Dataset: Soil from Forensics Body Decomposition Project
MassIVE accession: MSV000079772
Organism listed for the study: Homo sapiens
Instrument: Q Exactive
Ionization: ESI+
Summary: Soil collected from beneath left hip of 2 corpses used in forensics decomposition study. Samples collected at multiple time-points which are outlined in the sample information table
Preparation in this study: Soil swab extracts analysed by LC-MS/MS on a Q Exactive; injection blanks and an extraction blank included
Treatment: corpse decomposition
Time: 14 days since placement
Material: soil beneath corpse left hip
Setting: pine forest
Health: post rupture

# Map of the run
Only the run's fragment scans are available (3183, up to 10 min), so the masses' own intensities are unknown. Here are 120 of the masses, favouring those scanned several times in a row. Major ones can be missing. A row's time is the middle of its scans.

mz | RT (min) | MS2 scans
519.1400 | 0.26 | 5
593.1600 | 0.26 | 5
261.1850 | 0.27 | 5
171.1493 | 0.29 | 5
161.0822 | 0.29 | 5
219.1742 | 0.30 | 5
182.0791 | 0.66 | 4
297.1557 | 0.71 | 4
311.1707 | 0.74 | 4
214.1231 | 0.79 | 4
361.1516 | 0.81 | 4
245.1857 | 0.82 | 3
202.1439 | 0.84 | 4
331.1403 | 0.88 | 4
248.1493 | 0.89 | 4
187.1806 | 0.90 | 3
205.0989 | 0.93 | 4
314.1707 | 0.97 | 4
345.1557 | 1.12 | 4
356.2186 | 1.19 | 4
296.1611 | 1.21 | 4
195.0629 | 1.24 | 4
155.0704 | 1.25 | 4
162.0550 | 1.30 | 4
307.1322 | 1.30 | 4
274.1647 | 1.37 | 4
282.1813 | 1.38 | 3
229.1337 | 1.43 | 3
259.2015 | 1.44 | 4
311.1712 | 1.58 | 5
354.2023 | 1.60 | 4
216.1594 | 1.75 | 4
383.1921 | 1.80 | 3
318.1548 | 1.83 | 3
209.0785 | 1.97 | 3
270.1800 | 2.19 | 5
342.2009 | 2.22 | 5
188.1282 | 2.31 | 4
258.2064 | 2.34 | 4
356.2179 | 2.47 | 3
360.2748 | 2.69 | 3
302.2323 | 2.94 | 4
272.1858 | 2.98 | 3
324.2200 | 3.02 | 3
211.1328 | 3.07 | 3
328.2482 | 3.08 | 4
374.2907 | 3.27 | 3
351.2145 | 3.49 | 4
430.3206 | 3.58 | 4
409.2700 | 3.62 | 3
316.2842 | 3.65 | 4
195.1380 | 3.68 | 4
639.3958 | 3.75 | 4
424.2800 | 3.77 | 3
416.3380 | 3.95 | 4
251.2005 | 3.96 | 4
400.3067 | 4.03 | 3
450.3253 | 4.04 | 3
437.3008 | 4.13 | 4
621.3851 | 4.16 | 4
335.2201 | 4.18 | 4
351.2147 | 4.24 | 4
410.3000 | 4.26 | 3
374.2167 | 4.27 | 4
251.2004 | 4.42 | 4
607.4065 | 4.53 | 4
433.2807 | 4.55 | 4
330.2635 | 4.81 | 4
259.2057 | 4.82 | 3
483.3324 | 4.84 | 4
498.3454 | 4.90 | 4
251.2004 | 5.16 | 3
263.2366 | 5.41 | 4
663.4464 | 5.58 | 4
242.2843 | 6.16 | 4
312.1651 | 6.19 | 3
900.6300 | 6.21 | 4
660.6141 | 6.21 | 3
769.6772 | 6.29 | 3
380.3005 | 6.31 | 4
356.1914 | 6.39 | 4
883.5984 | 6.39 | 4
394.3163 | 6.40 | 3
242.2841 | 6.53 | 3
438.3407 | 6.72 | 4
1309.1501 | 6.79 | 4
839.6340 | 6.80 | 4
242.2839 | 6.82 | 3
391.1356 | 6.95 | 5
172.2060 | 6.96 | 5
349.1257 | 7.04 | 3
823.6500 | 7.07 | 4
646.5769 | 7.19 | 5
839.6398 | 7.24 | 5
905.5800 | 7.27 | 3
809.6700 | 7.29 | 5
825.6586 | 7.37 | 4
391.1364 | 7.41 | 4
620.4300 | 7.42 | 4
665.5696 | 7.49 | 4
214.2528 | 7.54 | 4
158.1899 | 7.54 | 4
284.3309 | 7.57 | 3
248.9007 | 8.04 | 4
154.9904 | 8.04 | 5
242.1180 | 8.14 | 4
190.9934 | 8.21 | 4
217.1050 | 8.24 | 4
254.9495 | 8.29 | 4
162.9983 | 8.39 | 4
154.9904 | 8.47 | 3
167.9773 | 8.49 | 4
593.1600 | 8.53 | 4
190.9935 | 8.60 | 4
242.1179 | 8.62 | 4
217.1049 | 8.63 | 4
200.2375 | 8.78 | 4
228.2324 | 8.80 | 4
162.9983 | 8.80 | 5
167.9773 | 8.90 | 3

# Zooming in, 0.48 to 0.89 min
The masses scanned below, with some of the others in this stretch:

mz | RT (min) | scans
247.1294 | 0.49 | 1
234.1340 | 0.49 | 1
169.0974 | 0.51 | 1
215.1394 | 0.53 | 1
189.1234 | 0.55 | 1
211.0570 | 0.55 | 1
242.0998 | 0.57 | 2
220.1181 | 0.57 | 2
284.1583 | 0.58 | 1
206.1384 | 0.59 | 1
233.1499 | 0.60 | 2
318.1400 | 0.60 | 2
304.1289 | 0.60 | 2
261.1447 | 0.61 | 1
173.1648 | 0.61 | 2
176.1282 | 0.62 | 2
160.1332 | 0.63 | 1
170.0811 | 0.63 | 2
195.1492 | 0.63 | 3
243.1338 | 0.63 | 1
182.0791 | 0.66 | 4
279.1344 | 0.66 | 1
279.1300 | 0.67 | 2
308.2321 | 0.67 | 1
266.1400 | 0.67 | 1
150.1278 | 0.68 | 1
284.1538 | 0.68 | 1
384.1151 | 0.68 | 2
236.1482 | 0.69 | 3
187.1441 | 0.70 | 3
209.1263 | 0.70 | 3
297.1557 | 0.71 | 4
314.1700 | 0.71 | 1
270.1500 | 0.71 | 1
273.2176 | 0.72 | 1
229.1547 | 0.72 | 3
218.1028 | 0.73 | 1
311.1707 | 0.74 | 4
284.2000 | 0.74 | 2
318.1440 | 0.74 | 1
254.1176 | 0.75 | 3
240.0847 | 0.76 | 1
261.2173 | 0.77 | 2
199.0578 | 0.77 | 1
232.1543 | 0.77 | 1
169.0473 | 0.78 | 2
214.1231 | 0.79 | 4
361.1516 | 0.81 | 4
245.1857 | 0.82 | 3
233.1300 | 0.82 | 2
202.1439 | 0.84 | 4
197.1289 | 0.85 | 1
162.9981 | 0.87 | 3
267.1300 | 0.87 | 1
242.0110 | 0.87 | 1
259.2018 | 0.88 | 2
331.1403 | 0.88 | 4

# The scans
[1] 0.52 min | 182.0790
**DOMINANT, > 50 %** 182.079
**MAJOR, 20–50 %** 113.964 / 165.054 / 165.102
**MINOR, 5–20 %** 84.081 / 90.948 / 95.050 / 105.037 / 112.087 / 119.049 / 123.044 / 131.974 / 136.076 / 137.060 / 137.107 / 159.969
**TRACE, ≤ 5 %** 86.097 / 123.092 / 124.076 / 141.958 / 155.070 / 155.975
Tentative composition C7H13NNaO3+. This ion alone may not settle the call.

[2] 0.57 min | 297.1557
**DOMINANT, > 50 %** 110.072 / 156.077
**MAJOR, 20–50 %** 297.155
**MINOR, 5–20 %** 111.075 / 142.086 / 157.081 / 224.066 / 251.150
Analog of C4:0 N-Acyl Histidine (CCCC(=O)NC(Cc1c[nH]cn1)C(=O)O); mass difference +71.0371, +C3H5NO. That gives C13H20N4O4 ([M+H]+). The scaffold is a hypothesis.
Assigned peaks:
110.072 C5H8N3+
142.086 C7H12NO2+
156.077 C6H10N3O2+
251.150 C12H19N4O2+ (CH2O2 lost)
297.155 C13H21N4O4+ (precursor)

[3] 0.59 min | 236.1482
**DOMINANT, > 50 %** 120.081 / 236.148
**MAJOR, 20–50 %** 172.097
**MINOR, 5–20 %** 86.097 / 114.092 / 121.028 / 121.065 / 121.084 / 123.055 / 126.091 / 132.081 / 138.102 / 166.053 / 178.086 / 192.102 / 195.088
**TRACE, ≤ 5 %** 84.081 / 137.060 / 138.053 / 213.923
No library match. Formula candidates: C10H22NO5+, score 0.12. Small ions: 138.102 C7H12N3+, 132.081 C9H10N+, 120.081 C8H10N+, 114.092 C6H12NO+, 86.097 C5H12N+. Commonly read as 120.081 (phenylalanine immonium), though other structures fit.

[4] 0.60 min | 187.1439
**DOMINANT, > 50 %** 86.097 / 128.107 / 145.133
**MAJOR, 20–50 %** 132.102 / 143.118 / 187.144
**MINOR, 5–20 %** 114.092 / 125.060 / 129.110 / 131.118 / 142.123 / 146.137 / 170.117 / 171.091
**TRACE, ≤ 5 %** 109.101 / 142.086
C9H18N2O2, [M+H]+: N-(5-acetamidopentyl)acetamide or an isomer (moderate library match). CC(=O)NCCCCCNC(C)=O.
Assigned peaks:
86.097 C5H12N+
128.107 C7H14NO+ (C2H5NO lost)
145.133 C7H17N2O+ (C2H2O lost)
187.144 C9H19N2O2+ (precursor)

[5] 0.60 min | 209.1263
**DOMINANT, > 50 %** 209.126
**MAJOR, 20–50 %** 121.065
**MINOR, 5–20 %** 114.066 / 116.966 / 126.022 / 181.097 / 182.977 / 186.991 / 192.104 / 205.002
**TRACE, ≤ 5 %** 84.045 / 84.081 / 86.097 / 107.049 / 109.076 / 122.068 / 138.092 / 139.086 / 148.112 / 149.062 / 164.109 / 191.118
Appears at about the same time as scan 4, and together they fit one molecule, C9H18N2O2, as [M+H]+ there and [M+Na]+ here. So this ion is probably C9H18N2NaO2+.

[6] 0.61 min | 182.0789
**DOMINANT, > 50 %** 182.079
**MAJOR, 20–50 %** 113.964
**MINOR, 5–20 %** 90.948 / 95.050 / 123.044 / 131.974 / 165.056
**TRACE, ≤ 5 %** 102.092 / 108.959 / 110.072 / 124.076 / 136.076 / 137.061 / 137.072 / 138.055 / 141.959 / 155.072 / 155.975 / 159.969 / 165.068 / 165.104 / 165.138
The ion is C7H13NNaO3+. This ion alone may not settle the call.

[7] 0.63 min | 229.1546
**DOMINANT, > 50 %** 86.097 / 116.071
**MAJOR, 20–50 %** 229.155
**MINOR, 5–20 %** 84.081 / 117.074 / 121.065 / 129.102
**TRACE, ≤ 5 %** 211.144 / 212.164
Likely formula C11H20N2O3 ([M+H]+, ion C11H21N2O3+).
Assigned peaks:
84.081 C5H10N+
86.097 C5H12N+
116.071 C5H10NO2+
121.065 C8H9O+
129.102 C6H13N2O+
211.144 C11H19N2O2+ (H2O lost)
229.155 C11H21N2O3+ (precursor)
Chance of each structure for C11H20N2O3 [M+H]+:
H-Ile-Pro-OH, CCC(C)C(N)C(=O)N1CCCC1C(=O)O (0.18)
Leucylproline, CC(C)CC(N)C(=O)N1CCCC1C(=O)O (0.14)
something else (0.68)

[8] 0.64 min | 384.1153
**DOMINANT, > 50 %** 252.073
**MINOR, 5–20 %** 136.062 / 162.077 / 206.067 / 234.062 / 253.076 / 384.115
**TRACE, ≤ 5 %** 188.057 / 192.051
Level 2: S-N6-succinyladenosine | C14H17N5O8 | [M+H]+ | O=C(O)CC(Nc1ncnc2c1ncn2C1OC(CO)C(O)C1O)C(=O)O.
Assigned peaks:
136.062 C5H6N5+ protonated adenine
162.077 C7H8N5+
188.057 C8H6N5O+
252.073 C9H10N5O4+ (*n1cnc2c(NC(CC(=O)O)C(=O)O)ncnc21)
384.115 C14H18N5O8+ (precursor)

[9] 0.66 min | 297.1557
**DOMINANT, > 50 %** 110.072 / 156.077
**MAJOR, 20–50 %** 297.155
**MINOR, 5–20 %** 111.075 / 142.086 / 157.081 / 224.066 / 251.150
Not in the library, but it fragments like C4:0 N-Acyl Histidine (CCCC(=O)NC(Cc1c[nH]cn1)C(=O)O) offset by +71.0371 = +C3H5NO. Ion C13H21N4O4+, neutral C13H20N4O4. The scaffold is a hypothesis.
Assigned peaks:
110.072 C5H8N3+
142.086 C7H12NO2+
156.077 C6H10N3O2+
251.150 C12H19N4O2+ (CH2O2 lost)
297.155 C13H21N4O4+ (precursor)

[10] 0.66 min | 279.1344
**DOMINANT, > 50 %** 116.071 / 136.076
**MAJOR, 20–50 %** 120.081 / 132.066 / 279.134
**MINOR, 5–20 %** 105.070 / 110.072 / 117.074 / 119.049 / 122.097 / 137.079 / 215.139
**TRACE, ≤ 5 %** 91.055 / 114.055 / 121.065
Likely formula C14H18N2O4 ([M+H]+, ion C14H19N2O4+).
Assigned peaks:
91.055 C7H7+
105.070 C8H9+
114.055 C5H8NO2+
116.071 C5H10NO2+
119.049 C8H7O+
120.081 C8H10N+
121.065 C8H9O+
122.097 C8H12N+
132.066 C5H10NO3+
136.076 C8H10NO+
279.134 C14H19N2O4+ (precursor)
Chance of each structure for C14H18N2O4 [M+H]+:
tyrosyl-proline, NC(Cc1ccc(O)cc1)C(=O)N1CCCC1C(=O)O (0.13)
NC(Cc1ccccc1)C(=O)N1CC(O)CC1C(=O)O (0.11)
something else (0.76)

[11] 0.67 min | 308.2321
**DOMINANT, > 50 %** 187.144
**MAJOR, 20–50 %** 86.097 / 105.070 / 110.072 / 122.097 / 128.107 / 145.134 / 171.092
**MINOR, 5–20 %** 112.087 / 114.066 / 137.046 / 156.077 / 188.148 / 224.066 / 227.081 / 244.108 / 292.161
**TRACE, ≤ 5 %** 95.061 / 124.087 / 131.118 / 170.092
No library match. Formula candidates: C17H30N3O2+, score 0.10. Small ions: 156.077 C6H10N3O2+, 145.134 C7H17N2O+, 128.107 C7H14NO+, 122.097 C8H12N+, 114.066 C4H8N3O+, 112.087 C5H10N3+, 110.072 C5H8N3+, 105.070 C8H9+, 86.097 C5H12N+. Commonly read as 110.072 (histidine immonium), 86.097 (leucine or isoleucine immonium), though other structures fit.

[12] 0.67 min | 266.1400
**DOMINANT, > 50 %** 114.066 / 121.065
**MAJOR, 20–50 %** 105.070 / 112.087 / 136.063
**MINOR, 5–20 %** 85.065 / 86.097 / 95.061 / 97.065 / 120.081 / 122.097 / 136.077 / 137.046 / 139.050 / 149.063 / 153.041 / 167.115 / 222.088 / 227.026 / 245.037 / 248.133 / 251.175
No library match. Formula: undetermined. Small ions: 122.097 C8H12N+, 121.065 C8H9O+, 120.081 C8H10N+, 114.066 C4H8N3O+, 112.087 C5H10N3+, 105.070 C8H9+, 97.065 C6H9O+, 95.061 C5H7N2+, 86.097 C5H12N+, 85.065 C5H9O+. Commonly read as 86.097 (leucine or isoleucine immonium), though other structures fit.

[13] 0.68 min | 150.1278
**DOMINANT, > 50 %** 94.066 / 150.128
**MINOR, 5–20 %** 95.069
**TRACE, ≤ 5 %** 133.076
The ion is C10H16N+.
Assigned peaks:
94.066 C6H8N+ (C4H8 lost)
150.128 C10H16N+ (precursor)

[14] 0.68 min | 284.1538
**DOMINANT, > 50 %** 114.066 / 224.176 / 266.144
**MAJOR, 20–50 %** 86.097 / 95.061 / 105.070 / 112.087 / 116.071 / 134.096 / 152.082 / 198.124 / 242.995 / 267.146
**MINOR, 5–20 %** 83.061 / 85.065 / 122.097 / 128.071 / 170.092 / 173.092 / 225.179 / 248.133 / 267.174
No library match. Formula candidates: C12H22N5OS+, score 0.22. Mass differences fit H2O to 266.144, 2 H2O to 248.133. Small ions: 152.082 C7H10N3O+, 134.096 C9H12N+, 122.097 C8H12N+, 114.066 C4H8N3O+, 112.087 C5H10N3+, 105.070 C8H9+, 95.061 C5H7N2+, 86.097 C5H12N+, 85.065 C5H9O+, 83.061 C4H7N2+. Commonly read as 86.097 (leucine or isoleucine immonium), though other structures fit.

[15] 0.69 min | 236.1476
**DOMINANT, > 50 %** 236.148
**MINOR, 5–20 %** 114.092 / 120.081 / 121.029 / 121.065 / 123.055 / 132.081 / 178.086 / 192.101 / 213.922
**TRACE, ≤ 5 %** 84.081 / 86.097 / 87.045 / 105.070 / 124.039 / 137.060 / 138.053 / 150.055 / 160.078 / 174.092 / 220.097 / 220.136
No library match. Formula: undetermined. Small ions: 132.081 C9H10N+, 120.081 C8H10N+, 114.092 C6H12NO+, 105.070 C8H9+, 86.097 C5H12N+, 84.081 C5H10N+. Commonly read as 120.081 (phenylalanine immonium), 86.097 (leucine or isoleucine immonium), 84.081 (lysine or pipecolate immonium), though other structures fit.

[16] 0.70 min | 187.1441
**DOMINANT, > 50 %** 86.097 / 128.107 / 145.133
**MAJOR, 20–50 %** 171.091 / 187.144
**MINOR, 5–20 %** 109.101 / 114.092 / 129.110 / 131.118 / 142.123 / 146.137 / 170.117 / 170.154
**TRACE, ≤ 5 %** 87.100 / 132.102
The ion is C9H19N2O2+.
Assigned peaks:
86.097 C5H12N+
109.101 C8H13+ (CH6N2O2 lost)
114.092 C6H12NO+ (C3H7NO lost)
128.107 C7H14NO+ (C2H5NO lost)
131.118 C6H15N2O+ (C3H4O lost)
132.102 C6H14NO2+ (C3H5N lost)
142.123 C8H16NO+ (CH3NO lost)
145.133 C7H17N2O+ (C2H2O lost)
170.117 C9H16NO2+ (NH3 lost)
187.144 C9H19N2O2+ (precursor)

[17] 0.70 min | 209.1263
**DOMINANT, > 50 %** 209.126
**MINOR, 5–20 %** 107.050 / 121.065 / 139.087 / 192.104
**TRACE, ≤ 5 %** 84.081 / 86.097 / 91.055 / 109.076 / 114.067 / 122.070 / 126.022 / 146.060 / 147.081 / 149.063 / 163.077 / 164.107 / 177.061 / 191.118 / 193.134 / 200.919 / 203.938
Appears at about the same time as scan 4, and the two masses fit one molecule, C9H18N2O2, as [M+H]+ there and [M+Na]+ here. The ion is then C9H18N2NaO2+.

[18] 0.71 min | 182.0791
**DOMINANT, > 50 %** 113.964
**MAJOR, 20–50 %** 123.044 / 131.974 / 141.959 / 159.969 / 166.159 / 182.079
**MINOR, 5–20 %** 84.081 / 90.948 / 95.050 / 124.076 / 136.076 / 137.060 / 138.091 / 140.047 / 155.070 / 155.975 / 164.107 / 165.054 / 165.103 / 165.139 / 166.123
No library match. Formula: undetermined. Small ions: 84.081 C5H10N+.

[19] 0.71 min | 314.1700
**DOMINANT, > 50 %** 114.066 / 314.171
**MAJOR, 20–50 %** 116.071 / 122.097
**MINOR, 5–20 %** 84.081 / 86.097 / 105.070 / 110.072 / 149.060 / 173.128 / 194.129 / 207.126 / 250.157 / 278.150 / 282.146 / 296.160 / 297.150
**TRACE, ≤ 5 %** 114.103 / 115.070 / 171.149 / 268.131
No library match. Formula candidates: C14H24N3O5+, score 0.75. If right, neutral C14H23N3O5, [M+H]+. If C14H24N3O5+: assigned product ions: 296.160 C14H22N3O4+, 282.146 C13H20N3O4+, 278.150 C14H20N3O3+, 194.129 C10H16N3O+, 173.128 C8H17N2O2+, 171.149 C9H19N2O+, 149.060 C9H9O2+, 122.097 C8H12N+, 116.071 C5H10NO2+, 114.103 C5H12N3+, 114.066 C4H8N3O+, 110.072 C5H8N3+, 105.070 C8H9+, 86.097 C5H12N+, 84.081 C5H10N+. Mass differences fit H2O to 296.160.

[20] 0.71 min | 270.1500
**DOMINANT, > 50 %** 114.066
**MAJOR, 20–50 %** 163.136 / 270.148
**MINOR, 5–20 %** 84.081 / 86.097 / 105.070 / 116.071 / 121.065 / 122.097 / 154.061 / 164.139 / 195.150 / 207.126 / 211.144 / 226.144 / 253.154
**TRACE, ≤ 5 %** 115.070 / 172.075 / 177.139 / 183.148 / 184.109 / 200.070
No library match. Formula: undetermined. Small ions: 122.097 C8H12N+, 121.065 C8H9O+, 105.070 C8H9+, 86.097 C5H12N+, 84.081 C5H10N+.

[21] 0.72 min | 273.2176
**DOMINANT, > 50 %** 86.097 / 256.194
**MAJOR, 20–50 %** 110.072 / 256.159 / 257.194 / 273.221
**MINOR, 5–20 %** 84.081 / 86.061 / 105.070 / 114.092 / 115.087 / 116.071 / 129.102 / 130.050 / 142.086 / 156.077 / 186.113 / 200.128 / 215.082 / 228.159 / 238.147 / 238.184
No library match. Formula: undetermined. Small ions: 142.086 C7H12NO2+, 130.050 C5H8NO3+, 129.102 C6H13N2O+, 116.071 C5H10NO2+, 115.087 C5H11N2O+, 114.092 C6H12NO+, 86.097 C5H12N+, 86.061 C4H8NO+, 84.081 C5H10N+. Commonly read as 86.097 (leucine or isoleucine immonium), though other structures fit.

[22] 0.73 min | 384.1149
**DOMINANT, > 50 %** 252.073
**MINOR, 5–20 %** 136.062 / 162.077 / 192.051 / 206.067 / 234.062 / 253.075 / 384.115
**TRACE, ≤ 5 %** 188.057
[M+H]+ of S-N6-succinyladenosine (C14H17N5O8); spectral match. c1(NC(CC(=O)O)C(=O)O)ncnc2c1ncn2C1OC(CO)C(O)C1O.
Assigned peaks:
136.062 C5H6N5+ protonated adenine
252.073 C9H10N5O4+ (*n1cnc2c(NC(CC(=O)O)C(=O)O)ncnc21)
384.115 C14H18N5O8+ (precursor)

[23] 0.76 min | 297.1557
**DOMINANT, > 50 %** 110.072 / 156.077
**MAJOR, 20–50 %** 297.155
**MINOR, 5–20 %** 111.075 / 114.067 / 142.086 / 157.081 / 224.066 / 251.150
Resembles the [M+H]+ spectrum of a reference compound (CCCCC(=O)NC(Cc1c[nH]cn1)C(=O)O, m/z 240.1343); the precursor differs by +C2H3NO. That gives C13H20N4O4 ([M+H]+). The link is tentative.
Assigned peaks:
110.072 C5H8N3+
142.086 C7H12NO2+
156.077 C6H10N3O2+
251.150 C12H19N4O2+ (CH2O2 lost)
297.155 C13H21N4O4+ (precursor)

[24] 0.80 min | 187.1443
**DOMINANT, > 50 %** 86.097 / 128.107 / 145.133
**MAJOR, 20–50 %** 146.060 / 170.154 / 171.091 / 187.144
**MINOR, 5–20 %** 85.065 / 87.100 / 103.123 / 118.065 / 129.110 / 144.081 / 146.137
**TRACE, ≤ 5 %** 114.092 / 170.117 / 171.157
Best structure, with high confidence: N-(5-acetamidopentyl)acetamide, CC(=O)NCCCCCNC(C)=O (C9H18N2O2, [M+H]+).
Assigned peaks:
85.065 C5H9O+
86.097 C5H12N+
103.123 C5H15N2+ (C4H4O2 lost)
114.092 C6H12NO+ (*CCCCNC(C)=O)
128.107 C7H14NO+ (*CCCCCNC(C)=O)
145.133 C7H17N2O+ (C2H2O lost)
170.117 C9H16NO2+ (NH3 lost)
187.144 C9H19N2O2+ (precursor)
Chance of each structure for C9H18N2O2 [M+H]+:
N-(5-acetamidopentyl)acetamide, CC(=O)NCCCCCNC(C)=O (0.94)
something else (0.06)

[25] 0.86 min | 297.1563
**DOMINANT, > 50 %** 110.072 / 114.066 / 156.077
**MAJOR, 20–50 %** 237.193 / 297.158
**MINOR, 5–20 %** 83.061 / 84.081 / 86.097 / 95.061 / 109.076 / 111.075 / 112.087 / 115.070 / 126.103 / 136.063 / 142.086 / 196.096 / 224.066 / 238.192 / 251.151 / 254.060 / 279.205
Likely formula C13H20N4O4 ([M+H]+, ion C13H21N4O4+). This scan alone may not settle the call.
Assigned peaks:
83.061 C4H7N2+
84.081 C5H10N+
86.097 C5H12N+
95.061 C5H7N2+
109.076 C6H9N2+
110.072 C5H8N3+
112.087 C5H10N3+
114.066 C4H8N3O+
126.103 C6H12N3+
142.086 C7H12NO2+
156.077 C6H10N3O2+
196.096 C10H14NO3+
224.066 C9H10N3O4+ (C4H11N lost)
251.151 C12H19N4O2+ (CH2O2 lost)
297.158 C13H21N4O4+ (precursor)

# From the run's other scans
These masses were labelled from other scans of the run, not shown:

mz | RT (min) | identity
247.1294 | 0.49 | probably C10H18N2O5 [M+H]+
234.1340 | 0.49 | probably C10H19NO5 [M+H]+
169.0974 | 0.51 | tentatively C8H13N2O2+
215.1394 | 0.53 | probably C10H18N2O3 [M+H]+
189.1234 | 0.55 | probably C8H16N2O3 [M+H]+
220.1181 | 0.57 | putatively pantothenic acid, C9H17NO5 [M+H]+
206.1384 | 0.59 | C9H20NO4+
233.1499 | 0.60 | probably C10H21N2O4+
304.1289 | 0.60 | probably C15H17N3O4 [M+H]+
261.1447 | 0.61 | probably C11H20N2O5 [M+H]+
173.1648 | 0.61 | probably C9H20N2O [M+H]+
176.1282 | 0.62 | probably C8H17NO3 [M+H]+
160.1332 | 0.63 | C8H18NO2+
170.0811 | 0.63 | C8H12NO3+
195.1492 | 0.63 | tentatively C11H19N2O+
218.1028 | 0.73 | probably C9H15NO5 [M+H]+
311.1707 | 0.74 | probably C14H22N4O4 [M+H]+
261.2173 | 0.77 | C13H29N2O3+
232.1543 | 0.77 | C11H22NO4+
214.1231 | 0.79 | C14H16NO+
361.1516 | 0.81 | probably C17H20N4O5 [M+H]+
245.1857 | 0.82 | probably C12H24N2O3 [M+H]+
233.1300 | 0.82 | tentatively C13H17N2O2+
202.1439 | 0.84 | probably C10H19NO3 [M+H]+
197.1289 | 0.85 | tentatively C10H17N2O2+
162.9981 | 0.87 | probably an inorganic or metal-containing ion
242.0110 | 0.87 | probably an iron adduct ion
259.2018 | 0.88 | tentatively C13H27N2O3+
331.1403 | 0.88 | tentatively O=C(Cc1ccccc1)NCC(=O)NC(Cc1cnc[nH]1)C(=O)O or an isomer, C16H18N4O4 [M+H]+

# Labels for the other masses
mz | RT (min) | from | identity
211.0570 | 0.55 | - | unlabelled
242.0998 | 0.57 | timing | probably [M+Na]+ of the molecule that gives 220.1181 (putatively pantothenic acid)
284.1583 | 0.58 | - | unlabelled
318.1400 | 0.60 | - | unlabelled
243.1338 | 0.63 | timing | probably [M+H-H2O]+ of the molecule that gives 261.1447 (C11H20N2O5)
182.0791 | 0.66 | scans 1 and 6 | tentatively C7H13NNaO3+
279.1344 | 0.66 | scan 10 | probably C14H18N2O4 [M+H]+
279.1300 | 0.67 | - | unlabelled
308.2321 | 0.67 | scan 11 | unlabelled
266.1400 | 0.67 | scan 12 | unlabelled
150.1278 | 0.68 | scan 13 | C10H16N+
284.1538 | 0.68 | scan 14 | unlabelled
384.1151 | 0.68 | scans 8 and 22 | putatively S-N6-succinyladenosine, C14H17N5O8 [M+H]+
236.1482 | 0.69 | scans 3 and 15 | unlabelled
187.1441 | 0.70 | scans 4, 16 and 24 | N-(5-acetamidopentyl)acetamide, C9H18N2O2 [M+H]+
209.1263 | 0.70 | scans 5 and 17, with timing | probably [M+Na]+ of the molecule that gives 187.1441 (N-(5-acetamidopentyl)acetamide)
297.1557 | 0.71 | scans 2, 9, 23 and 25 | probably C13H20N4O4 [M+H]+
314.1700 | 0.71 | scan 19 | unlabelled
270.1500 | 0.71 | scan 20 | unlabelled
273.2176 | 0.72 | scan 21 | unlabelled
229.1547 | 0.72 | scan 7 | probably C11H20N2O3 [M+H]+
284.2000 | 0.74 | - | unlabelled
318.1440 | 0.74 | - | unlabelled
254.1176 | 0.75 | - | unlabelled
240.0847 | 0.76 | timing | probably [M+Na]+ of the molecule that gives 218.1028 (C9H15NO5)
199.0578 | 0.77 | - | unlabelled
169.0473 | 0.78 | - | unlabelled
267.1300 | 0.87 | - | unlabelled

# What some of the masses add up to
- At 0.57 min, 2 masses probably come from one molecule, putatively pantothenic acid (C9H17NO5): 220.1181 [M+H]+ and 242.0998 [M+Na]+.
- At 0.61 min, 2 masses probably come from one molecule, C11H20N2O5: 261.1447 [M+H]+ and 243.1338 [M+H-H2O]+.
- At 0.70 min, 2 masses probably come from one molecule, N-(5-acetamidopentyl)acetamide (C9H18N2O2): 187.1441 [M+H]+ and 209.1263 [M+Na]+.
- At 0.73 min, 2 masses probably come from one molecule, C9H15NO5: 218.1028 [M+H]+ and 240.0847 [M+Na]+.